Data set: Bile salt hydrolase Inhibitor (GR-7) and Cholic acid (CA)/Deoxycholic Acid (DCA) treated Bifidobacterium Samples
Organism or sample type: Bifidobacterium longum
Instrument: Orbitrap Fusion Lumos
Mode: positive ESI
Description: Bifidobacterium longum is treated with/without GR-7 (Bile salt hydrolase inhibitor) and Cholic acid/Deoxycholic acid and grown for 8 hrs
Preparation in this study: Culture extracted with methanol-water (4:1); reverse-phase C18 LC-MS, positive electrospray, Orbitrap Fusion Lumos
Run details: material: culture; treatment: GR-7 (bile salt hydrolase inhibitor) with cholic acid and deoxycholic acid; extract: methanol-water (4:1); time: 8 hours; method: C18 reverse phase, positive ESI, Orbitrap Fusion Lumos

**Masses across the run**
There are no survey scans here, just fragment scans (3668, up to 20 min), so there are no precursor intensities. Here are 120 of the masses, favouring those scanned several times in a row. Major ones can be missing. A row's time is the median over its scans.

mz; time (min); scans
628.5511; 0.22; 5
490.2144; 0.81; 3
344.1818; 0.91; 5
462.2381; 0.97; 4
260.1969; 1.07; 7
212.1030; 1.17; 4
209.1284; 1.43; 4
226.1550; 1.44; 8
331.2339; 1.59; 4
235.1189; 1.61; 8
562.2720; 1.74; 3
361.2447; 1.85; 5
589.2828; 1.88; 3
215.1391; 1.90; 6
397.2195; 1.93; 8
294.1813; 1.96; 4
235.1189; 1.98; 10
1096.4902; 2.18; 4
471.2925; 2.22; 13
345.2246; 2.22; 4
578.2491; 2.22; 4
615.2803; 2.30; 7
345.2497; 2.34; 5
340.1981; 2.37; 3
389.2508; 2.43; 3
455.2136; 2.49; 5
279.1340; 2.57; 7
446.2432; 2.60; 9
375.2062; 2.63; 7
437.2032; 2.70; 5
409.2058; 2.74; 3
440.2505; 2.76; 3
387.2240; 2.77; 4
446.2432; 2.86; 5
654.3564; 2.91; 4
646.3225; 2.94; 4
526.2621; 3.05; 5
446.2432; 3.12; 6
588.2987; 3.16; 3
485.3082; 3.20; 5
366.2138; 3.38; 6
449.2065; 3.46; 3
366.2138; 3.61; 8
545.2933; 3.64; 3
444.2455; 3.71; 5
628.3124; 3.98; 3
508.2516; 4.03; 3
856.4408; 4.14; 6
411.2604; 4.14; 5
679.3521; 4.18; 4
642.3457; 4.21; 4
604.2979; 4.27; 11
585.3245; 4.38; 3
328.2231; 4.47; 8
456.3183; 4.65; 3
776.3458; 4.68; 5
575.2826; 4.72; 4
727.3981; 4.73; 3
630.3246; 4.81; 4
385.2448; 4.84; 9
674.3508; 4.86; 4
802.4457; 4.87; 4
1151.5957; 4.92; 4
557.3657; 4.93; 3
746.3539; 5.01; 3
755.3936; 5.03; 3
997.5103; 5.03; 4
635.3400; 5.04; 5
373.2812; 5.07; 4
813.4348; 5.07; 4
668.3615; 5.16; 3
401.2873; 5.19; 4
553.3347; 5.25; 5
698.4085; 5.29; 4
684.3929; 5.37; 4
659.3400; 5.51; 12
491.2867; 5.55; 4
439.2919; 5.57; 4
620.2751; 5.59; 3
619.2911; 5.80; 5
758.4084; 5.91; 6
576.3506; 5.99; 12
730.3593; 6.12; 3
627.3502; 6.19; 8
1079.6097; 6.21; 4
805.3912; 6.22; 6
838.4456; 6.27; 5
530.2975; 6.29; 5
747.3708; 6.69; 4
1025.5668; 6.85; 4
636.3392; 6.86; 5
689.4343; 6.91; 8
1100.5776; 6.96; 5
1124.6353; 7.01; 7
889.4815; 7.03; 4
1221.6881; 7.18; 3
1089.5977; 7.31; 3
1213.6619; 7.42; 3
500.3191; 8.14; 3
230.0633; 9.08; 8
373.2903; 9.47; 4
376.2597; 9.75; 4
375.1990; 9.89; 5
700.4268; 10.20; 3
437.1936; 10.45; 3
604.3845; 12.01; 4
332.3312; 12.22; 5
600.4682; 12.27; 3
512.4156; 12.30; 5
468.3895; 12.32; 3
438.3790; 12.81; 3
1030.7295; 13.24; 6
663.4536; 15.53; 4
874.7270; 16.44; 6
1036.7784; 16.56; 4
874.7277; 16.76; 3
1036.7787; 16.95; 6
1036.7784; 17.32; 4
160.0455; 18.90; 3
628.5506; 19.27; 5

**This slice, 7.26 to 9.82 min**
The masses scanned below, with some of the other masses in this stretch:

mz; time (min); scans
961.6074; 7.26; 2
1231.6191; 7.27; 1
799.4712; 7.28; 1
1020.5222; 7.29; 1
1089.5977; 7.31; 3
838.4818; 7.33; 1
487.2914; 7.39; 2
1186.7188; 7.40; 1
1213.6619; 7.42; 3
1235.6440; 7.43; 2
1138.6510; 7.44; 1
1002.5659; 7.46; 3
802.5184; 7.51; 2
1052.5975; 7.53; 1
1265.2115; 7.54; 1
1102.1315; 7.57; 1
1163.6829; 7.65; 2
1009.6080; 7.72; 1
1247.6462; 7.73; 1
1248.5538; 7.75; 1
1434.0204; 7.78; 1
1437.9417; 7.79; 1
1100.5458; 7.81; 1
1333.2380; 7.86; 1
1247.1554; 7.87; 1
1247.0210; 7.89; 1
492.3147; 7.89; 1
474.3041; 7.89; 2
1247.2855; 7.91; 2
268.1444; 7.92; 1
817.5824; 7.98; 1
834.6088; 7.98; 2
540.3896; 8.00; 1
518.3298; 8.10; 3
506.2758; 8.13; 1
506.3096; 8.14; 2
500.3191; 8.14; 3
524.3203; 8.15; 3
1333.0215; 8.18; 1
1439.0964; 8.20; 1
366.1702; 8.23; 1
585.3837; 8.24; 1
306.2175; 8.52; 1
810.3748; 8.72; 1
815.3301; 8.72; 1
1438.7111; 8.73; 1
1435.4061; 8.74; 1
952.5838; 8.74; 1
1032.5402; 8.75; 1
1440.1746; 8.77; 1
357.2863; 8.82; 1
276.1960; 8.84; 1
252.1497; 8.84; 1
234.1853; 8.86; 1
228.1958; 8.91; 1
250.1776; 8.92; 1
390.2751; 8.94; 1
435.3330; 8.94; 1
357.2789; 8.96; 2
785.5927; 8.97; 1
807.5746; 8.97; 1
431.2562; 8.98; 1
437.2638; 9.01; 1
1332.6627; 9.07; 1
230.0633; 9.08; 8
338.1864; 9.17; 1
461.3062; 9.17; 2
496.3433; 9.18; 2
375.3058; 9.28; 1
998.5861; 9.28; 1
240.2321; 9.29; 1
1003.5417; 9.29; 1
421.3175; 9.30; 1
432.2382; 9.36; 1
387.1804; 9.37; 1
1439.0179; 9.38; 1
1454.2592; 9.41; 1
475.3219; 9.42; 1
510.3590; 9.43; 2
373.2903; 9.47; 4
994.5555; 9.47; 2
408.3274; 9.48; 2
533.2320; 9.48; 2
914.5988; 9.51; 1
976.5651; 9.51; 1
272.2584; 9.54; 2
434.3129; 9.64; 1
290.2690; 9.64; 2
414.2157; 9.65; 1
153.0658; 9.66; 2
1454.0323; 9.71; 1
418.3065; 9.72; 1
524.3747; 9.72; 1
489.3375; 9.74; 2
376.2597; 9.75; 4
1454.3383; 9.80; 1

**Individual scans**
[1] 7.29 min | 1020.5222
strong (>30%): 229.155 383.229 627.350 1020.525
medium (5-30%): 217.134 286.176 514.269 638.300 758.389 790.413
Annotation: Unknown.

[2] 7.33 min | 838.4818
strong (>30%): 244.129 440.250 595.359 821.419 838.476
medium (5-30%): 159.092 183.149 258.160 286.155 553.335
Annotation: Fragments with one fitting formula: 159.092 C10H11N2+.

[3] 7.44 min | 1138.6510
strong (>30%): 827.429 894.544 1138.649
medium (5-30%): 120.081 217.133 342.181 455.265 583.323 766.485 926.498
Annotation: Fragments with one fitting formula: 120.081 C8H10N+. Often a marker: 120.081 (phenylalanine immonium); isomers are possible.

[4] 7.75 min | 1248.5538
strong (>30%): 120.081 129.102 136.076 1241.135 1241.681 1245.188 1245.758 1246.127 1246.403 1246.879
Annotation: Fragments with one fitting formula: 136.076 C8H10NO+, 129.102 C6H13N2O+, 120.081 C8H10N+. Often a marker: 136.076 (tyrosine immonium), 120.081 (phenylalanine immonium); isomers are possible.

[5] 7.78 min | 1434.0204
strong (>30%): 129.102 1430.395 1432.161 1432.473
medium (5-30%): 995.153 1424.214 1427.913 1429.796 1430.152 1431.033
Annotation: Fragments with one fitting formula: 129.102 C6H13N2O+.

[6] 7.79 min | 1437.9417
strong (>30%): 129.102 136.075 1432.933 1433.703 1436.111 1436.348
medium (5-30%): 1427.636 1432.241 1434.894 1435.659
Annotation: Fragments with one fitting formula: 136.075 C8H10NO+, 129.102 C6H13N2O+. Often a marker: 136.075 (tyrosine immonium); isomers are possible.

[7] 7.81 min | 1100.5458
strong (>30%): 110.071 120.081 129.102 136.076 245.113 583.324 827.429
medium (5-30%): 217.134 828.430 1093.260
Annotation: Fragments with one fitting formula: 136.076 C8H10NO+, 129.102 C6H13N2O+, 120.081 C8H10N+, 110.071 C5H8N3+. Often a marker: 136.076 (tyrosine immonium), 120.081 (phenylalanine immonium), 110.071 (histidine immonium); isomers are possible.

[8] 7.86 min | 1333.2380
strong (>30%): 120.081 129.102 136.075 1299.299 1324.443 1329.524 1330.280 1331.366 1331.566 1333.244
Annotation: Fragments with one fitting formula: 136.075 C8H10NO+, 129.102 C6H13N2O+, 120.081 C8H10N+. Often a marker: 136.075 (tyrosine immonium), 120.081 (phenylalanine immonium); isomers are possible.

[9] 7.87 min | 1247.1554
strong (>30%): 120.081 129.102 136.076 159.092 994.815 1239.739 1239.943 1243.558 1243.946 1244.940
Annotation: Fragments with one fitting formula: 159.092 C10H11N2+, 136.076 C8H10NO+, 129.102 C6H13N2O+, 120.081 C8H10N+. Often a marker: 159.092 (tryptophan immonium), 136.076 (tyrosine immonium), 120.081 (phenylalanine immonium); isomers are possible.

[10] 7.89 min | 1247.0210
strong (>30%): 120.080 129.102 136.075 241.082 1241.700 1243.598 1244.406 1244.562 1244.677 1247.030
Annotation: Fragments with one fitting formula: 136.075 C8H10NO+, 129.102 C6H13N2O+, 120.080 C8H10N+. Often a marker: 136.075 (tyrosine immonium), 120.080 (phenylalanine immonium); isomers are possible.

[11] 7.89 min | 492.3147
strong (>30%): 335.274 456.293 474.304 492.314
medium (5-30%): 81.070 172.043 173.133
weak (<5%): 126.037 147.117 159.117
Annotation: Best ion formula, uncertain: C28H46NO4S+.
Annotated peaks:
  81.070 C6H9+
  126.037 C6H8NS+
  147.117 C11H15+
  159.117 C12H15+
  172.043 C7H10NO2S+
  173.133 C13H17+
  335.274 C25H35+
  456.293 C28H42NO2S+ (2 H2O lost)
  474.304 C28H44NO3S+ (H2O lost)
  492.314 C28H46NO4S+ precursor

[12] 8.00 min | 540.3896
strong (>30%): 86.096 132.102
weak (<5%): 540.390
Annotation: Tentative formulas, best first: C30H54NO7+, score 0.87. If right, neutral C30H53NO7, [M+H]+. Under C30H54NO7+: peaks explained: 132.102 C6H14NO2+, 86.096 C5H12N+.

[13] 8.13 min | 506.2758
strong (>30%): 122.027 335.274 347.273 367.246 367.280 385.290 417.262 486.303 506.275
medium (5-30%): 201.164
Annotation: Unknown.

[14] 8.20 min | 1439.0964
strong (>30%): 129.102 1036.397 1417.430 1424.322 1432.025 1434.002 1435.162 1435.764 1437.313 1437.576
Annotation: Fragments with one fitting formula: 129.102 C6H13N2O+.

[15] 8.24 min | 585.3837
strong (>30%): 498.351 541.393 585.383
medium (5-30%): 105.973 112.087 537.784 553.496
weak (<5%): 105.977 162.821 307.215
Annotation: Neutral losses: CO2 to 541.393. Fragments with one fitting formula: 112.087 C5H10N3+.

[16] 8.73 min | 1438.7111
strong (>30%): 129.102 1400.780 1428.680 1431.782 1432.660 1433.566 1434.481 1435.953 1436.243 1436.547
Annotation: Fragments with one fitting formula: 129.102 C6H13N2O+.

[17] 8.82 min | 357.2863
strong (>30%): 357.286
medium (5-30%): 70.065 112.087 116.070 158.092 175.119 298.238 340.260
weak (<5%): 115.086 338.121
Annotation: [M+H]+ of C18H36N4O3. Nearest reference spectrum Arg-C12:0, CCCCCCCCCCCC(=O)NC(CCCNC(=N)N)C(=O)O; the fit is partial, so an isomer is as likely. Chain isomers are possible.
Annotated peaks:
  70.065 C4H8N+
  112.087 C5H10N3+
  115.086 C5H11N2O+
  116.070 C5H10NO2+
  158.092 C6H12N3O2+
  175.119 C6H15N4O2+
  298.238 C17H32NO3+ (CH5N3 lost)
  340.260 C18H34N3O3+ (NH3 lost)
  357.286 C18H37N4O3+ precursor

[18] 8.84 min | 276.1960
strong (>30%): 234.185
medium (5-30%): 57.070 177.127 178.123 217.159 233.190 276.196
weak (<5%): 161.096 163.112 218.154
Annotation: Composition C17H26NO2+; not identified further.
Annotated peaks:
  57.070 C4H9+
  161.096 C11H13O+
  177.127 C12H17O+ (C5H9NO lost)
  178.123 C11H16NO+ (C6H10O lost)
  217.159 C15H21O+ (C2H5NO lost)
  218.154 C14H20NO+ (C3H6O lost)
  233.190 C16H25O+ (HNCO lost)
  234.185 C15H24NO+ (C2H2O lost)
  276.196 C17H26NO2+ precursor

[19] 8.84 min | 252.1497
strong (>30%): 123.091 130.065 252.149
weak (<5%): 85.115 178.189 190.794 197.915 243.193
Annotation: C16H18N3+; most likely C16H17N3 as [M+H]+. No structure assigned.
Annotated peaks:
  123.091 C7H11N2+
  130.065 C9H8N+
  252.149 C16H18N3+ precursor

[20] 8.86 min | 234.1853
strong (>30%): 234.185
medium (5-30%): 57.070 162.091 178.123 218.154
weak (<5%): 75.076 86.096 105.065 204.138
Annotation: Composition C15H24NO+; not identified further. May be an in-source fragment.
Annotated peaks:
  57.070 C4H9+
  86.096 C5H12N+
  162.091 C10H12NO+ (C5H12 lost)
  178.123 C11H16NO+ (C4H8 lost)
  204.138 C13H18NO+ (C2H6 lost)
  218.154 C14H20NO+ (CH4 lost)
  234.185 C15H24NO+ precursor

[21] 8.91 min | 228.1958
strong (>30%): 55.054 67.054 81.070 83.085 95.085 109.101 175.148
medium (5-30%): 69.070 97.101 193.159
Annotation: Composition C13H26NO2+; not identified further.
Annotated peaks:
  55.054 C4H7+
  67.054 C5H7+
  69.070 C5H9+
  81.070 C6H9+
  83.085 C6H11+
  95.085 C7H11+
  97.101 C7H13+
  109.101 C8H13+
  175.148 C13H19+ (2 H2O + NH3 lost)
  193.159 C13H21O+ (H2O + NH3 lost)

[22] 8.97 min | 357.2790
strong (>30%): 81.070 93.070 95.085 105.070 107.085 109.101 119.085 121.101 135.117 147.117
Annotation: Composition C24H37O2+; not identified further. May be an in-source fragment.
Annotated peaks:
  81.070 C6H9+
  93.070 C7H9+
  95.085 C7H11+
  105.070 C8H9+
  107.085 C8H11+
  109.101 C8H13+
  119.085 C9H11+
  121.101 C9H13+
  135.117 C10H15+
  147.117 C11H15+

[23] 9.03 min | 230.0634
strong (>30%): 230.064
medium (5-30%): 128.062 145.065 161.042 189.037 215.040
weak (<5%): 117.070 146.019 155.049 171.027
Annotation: Composition C13H12NOS+; not identified further. Class: Benzothiazoles.
Annotated peaks:
  117.070 C9H9+
  128.062 C10H8+•
  145.065 C10H9O+ (C3H3NS lost)
  155.049 C11H7O+ (C2H5NS lost)
  161.042 C10H9S+ (C3H3NO lost)
  171.027 C11H7S+ (C2H5NO lost)
  189.037 C11H9OS+ (C2H3N lost)
  215.040 C12H9NOS+•
  230.064 C13H12NOS+ precursor

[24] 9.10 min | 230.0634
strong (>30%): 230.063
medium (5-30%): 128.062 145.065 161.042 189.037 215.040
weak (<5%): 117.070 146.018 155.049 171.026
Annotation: Composition C13H12NOS+; not identified further.
Annotated peaks:
  117.070 C9H9+
  128.062 C10H8+•
  145.065 C10H9O+ (C3H3NS lost)
  155.049 C11H7O+ (C2H5NS lost)
  161.042 C10H9S+ (C3H3NO lost)
  171.026 C11H7S+ (C2H5NO lost)
  189.037 C11H9OS+ (C2H3N lost)
  215.040 C12H9NOS+•
  230.063 C13H12NOS+ precursor

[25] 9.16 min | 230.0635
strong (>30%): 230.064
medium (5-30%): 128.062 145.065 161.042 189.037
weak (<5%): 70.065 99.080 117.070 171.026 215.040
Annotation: Composition C13H12NOS+; not identified further.
Annotated peaks:
  117.070 C9H9+
  128.062 C10H8+•
  145.065 C10H9O+ (C3H3NS lost)
  161.042 C10H9S+ (C3H3NO lost)
  171.026 C11H7S+ (C2H5NO lost)
  189.037 C11H9OS+ (C2H3N lost)
  215.040 C12H9NOS+•
  230.064 C13H12NOS+ precursor

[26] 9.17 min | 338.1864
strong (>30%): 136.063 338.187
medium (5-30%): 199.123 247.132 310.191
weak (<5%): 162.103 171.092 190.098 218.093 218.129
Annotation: C20H24N3O2+; most likely C20H23N3O2 as [M+H]+. No structure assigned.
Annotated peaks:
  136.063 C7H8N2O+•
  162.103 C9H12N3+
  171.092 C11H11N2+
  190.098 C10H12N3O+
  199.123 C13H15N2+
  218.093 C11H12N3O2+
  218.129 C12H16N3O+
  247.132 C13H17N3O2+•
  310.191 C19H24N3O+ (CO lost)
  338.187 C20H24N3O2+ precursor

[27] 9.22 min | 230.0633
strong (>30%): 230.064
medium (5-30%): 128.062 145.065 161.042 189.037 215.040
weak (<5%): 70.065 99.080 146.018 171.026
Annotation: Composition C13H12NOS+; not identified further.
Annotated peaks:
  128.062 C10H8+•
  145.065 C10H9O+ (C3H3NS lost)
  161.042 C10H9S+ (C3H3NO lost)
  171.026 C11H7S+ (C2H5NO lost)
  189.037 C11H9OS+ (C2H3N lost)
  215.040 C12H9NOS+•
  230.064 C13H12NOS+ precursor

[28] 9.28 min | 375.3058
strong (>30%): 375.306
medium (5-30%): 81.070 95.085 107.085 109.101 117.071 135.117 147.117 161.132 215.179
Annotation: Fragments with one fitting formula: 161.132 C12H17+, 147.117 C11H15+, 135.117 C10H15+, 109.101 C8H13+, 107.085 C8H11+, 95.085 C7H11+, 81.070 C6H9+.

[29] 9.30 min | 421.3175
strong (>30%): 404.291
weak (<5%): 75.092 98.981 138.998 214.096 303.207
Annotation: Best ion formula, uncertain: C23H41N4O3+.
Annotated peaks:
  404.291 C23H38N3O3+ (NH3 lost)

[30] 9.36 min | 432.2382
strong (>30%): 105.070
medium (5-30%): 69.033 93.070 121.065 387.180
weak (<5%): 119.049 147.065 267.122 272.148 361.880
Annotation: Best ion formula, uncertain: C24H34NO6+.
Annotated peaks:
  69.033 C4H5O+
  93.070 C7H9+
  105.070 C8H9+
  121.065 C8H9O+
  147.065 C6H11O4+
  267.122 C14H19O5+
  387.180 C22H27O6+ (C2H7N lost)

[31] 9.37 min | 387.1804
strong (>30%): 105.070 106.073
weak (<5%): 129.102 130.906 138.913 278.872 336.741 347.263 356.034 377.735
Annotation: Best ion formula, uncertain: C22H27O6+.
Structure candidates for C22H26O6 [M+H]+, most likely first:
  0.46 Cc1ccc(C2OC3COC(c4ccc(C)cc4)OC3C(C(O)CO)O2)cc1
  0.54 not listed
Annotated peaks:
  105.070 C8H9+

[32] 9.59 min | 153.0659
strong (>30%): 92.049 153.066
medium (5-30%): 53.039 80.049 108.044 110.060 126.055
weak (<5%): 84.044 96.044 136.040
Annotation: N1-Methyl-2-pyridone-5-carboxamide, Cn1cc(C(N)=O)ccc1=O or a close isomer (C7H8N2O2, [M+H]+).
Structure candidates for C7H8N2O2 [M+H]+, most likely first:
  0.48 N1-Methyl-2-pyridone-5-carboxamide, Cn1cc(C(N)=O)ccc1=O
  0.52 not listed
Annotated peaks:
  53.039 C4H5+
  80.049 C5H6N+ (C2H3NO2 lost)
  84.044 C4H6NO+ (C3H3NO lost)
  92.049 C6H6N+ (CH3NO2 lost)
  96.044 C5H6NO+ (C2H3NO lost)
  108.044 C6H6NO+ (CH3NO lost)
  110.060 C6H8NO+ (HNCO lost)
  126.055 C6H8NO2+ (HCN lost)
  136.040 C7H6NO2+ (NH3 lost)
  153.066 C7H9N2O2+ precursor

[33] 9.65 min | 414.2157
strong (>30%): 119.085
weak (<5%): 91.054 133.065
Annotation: Best ion formula, uncertain: C21H33KN3O3+. Another ion of the same compound would help confirm this.
Annotated peaks:
  119.085 C9H11+

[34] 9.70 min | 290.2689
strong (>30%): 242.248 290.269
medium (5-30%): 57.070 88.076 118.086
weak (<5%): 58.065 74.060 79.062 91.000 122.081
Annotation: Composition C16H36NO3+; not identified further.
Annotated peaks:
  57.070 C4H9+
  58.065 C3H8N+
  74.060 C3H8NO+
  88.076 C4H10NO+
  118.086 C5H12NO2+
  122.081 C4H12NO3+
  242.248 C15H32NO+ (CH4O2 lost)
  290.269 C16H36NO3+ precursor

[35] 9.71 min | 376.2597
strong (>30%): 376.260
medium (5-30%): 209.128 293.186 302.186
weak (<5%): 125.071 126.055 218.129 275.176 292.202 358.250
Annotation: Composition C21H34N3O3+; not identified further.
Annotated peaks:
  125.071 C6H9N2O+
  126.055 C6H8NO2+
  209.128 C11H17N2O2+
  218.129 C12H16N3O+
  275.176 C16H23N2O2+
  292.202 C16H26N3O2+ (C5H8O lost)
  293.186 C16H25N2O3+ (C5H9N lost)
  302.186 C17H24N3O2+ (C4H10O lost)
  358.250 C21H32N3O2+ (H2O lost)
  376.260 C21H34N3O3+ precursor

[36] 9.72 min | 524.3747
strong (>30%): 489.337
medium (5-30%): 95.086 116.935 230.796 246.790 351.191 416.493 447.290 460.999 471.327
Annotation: Neutral losses: H2O + NH3 to 489.337. Fragments with one fitting formula: 95.086 C7H11+. Tentative formulas, best first: C33H50NO4+, score 0.13.

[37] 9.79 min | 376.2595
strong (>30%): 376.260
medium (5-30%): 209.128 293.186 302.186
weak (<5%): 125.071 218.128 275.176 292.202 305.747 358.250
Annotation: Composition C21H34N3O3+; not identified further.
Annotated peaks:
  125.071 C6H9N2O+
  209.128 C11H17N2O2+
  218.128 C12H16N3O+
  275.176 C16H23N2O2+
  292.202 C16H26N3O2+ (C5H8O lost)
  293.186 C16H25N2O3+ (C5H9N lost)
  302.186 C17H24N3O2+ (C4H10O lost)
  376.260 C21H34N3O3+ precursor

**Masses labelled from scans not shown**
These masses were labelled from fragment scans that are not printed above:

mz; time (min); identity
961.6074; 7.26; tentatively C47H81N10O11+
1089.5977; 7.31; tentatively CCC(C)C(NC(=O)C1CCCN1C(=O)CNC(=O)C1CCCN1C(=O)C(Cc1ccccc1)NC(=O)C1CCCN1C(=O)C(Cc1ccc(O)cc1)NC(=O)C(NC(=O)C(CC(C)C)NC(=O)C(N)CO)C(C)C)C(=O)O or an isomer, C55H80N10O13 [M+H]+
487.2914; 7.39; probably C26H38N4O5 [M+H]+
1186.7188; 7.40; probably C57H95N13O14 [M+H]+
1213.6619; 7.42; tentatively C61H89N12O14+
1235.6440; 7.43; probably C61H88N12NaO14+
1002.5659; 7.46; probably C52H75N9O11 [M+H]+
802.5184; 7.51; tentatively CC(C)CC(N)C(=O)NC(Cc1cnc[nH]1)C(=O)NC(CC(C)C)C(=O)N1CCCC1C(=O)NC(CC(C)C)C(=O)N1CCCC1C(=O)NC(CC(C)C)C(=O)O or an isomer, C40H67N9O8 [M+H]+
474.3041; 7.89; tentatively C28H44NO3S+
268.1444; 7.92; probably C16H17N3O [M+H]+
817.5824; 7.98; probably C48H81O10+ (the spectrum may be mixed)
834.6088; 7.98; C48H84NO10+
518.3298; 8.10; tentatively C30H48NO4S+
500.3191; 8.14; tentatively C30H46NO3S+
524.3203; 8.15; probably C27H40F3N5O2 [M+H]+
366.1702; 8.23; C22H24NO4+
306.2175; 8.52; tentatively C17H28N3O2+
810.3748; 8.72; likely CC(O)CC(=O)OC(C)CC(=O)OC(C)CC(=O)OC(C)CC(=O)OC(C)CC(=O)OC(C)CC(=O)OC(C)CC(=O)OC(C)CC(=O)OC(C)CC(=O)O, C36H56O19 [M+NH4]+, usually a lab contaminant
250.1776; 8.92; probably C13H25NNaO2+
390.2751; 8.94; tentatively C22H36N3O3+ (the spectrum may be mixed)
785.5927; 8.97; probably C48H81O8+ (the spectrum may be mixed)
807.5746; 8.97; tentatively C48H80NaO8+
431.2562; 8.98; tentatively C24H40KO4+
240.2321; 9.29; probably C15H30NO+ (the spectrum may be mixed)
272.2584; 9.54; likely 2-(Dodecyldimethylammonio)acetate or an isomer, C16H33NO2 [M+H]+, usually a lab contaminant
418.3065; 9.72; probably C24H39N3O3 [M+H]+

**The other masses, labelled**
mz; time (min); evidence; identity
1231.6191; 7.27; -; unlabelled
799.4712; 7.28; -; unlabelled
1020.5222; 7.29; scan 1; unlabelled
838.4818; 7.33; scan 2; unlabelled
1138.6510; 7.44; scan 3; unlabelled
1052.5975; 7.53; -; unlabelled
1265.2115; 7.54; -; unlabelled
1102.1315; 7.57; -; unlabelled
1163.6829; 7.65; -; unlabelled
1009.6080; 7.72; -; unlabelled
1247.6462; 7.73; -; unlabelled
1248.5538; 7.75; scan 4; unlabelled
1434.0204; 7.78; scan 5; unlabelled
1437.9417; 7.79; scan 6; unlabelled
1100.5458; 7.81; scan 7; unlabelled
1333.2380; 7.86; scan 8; unlabelled
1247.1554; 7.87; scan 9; unlabelled
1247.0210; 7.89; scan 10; unlabelled
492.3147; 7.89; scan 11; tentatively C28H46NO4S+
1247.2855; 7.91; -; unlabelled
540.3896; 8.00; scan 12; unlabelled
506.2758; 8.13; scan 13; unlabelled
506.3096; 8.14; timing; probably [M+H-H2O]+ of the molecule that gives 524.3203 (C27H40F3N5O2)
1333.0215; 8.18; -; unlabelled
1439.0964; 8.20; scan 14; unlabelled
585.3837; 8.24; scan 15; unlabelled
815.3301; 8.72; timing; probably [M+Na]+ of the molecule that gives 810.3748 (C36H56O19), usually a lab contaminant
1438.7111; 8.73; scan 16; unlabelled
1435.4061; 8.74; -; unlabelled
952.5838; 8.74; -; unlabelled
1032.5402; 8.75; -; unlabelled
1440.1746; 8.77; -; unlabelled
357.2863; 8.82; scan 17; tentatively Arg-C12:0 or an isomer, C18H36N4O3 [M+H]+
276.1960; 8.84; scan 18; C17H26NO2+
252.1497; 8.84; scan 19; probably C16H17N3 [M+H]+
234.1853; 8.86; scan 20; C15H24NO+
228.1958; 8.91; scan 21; C13H26NO2+
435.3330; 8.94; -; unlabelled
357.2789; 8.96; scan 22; C24H37O2+
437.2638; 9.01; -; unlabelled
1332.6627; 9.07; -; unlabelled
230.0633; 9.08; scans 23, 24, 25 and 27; C13H12NOS+
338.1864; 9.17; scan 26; probably C20H23N3O2 [M+H]+
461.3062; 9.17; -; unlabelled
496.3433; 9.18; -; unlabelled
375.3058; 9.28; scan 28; unlabelled
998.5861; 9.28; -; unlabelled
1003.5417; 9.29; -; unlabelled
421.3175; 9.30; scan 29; tentatively C23H41N4O3+
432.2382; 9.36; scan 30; tentatively C24H34NO6+
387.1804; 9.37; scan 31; tentatively C22H27O6+
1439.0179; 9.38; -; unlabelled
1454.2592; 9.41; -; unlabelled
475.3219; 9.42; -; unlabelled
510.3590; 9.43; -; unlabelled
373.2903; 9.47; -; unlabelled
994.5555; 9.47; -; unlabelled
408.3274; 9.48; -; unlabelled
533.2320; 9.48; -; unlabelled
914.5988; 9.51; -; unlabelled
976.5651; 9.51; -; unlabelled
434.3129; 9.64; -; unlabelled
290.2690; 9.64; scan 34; C16H36NO3+
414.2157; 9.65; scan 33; tentatively C21H33KN3O3+
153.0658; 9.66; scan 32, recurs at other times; N1-Methyl-2-pyridone-5-carboxamide or an isomer, C7H8N2O2 [M+H]+ (perhaps background, or a peak's tail)
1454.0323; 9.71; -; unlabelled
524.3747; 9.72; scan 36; unlabelled
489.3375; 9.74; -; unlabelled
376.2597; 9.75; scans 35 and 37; C21H34N3O3+
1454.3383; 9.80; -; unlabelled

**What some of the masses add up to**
- At 8.15 min, 2 masses probably come from one molecule, C27H40F3N5O2: 524.3203 [M+H]+ and 506.3096 [M+H-H2O]+.
- At 8.72 min, 2 masses probably come from one molecule, likely CC(O)CC(=O)OC(C)CC(=O)OC(C)CC(=O)OC(C)CC(=O)OC(C)CC(=O)OC(C)CC(=O)OC(C)CC(=O)OC(C)CC(=O)OC(C)CC(=O)O (C36H56O19), usually a lab contaminant: 810.3748 [M+NH4]+ and 815.3301 [M+Na]+.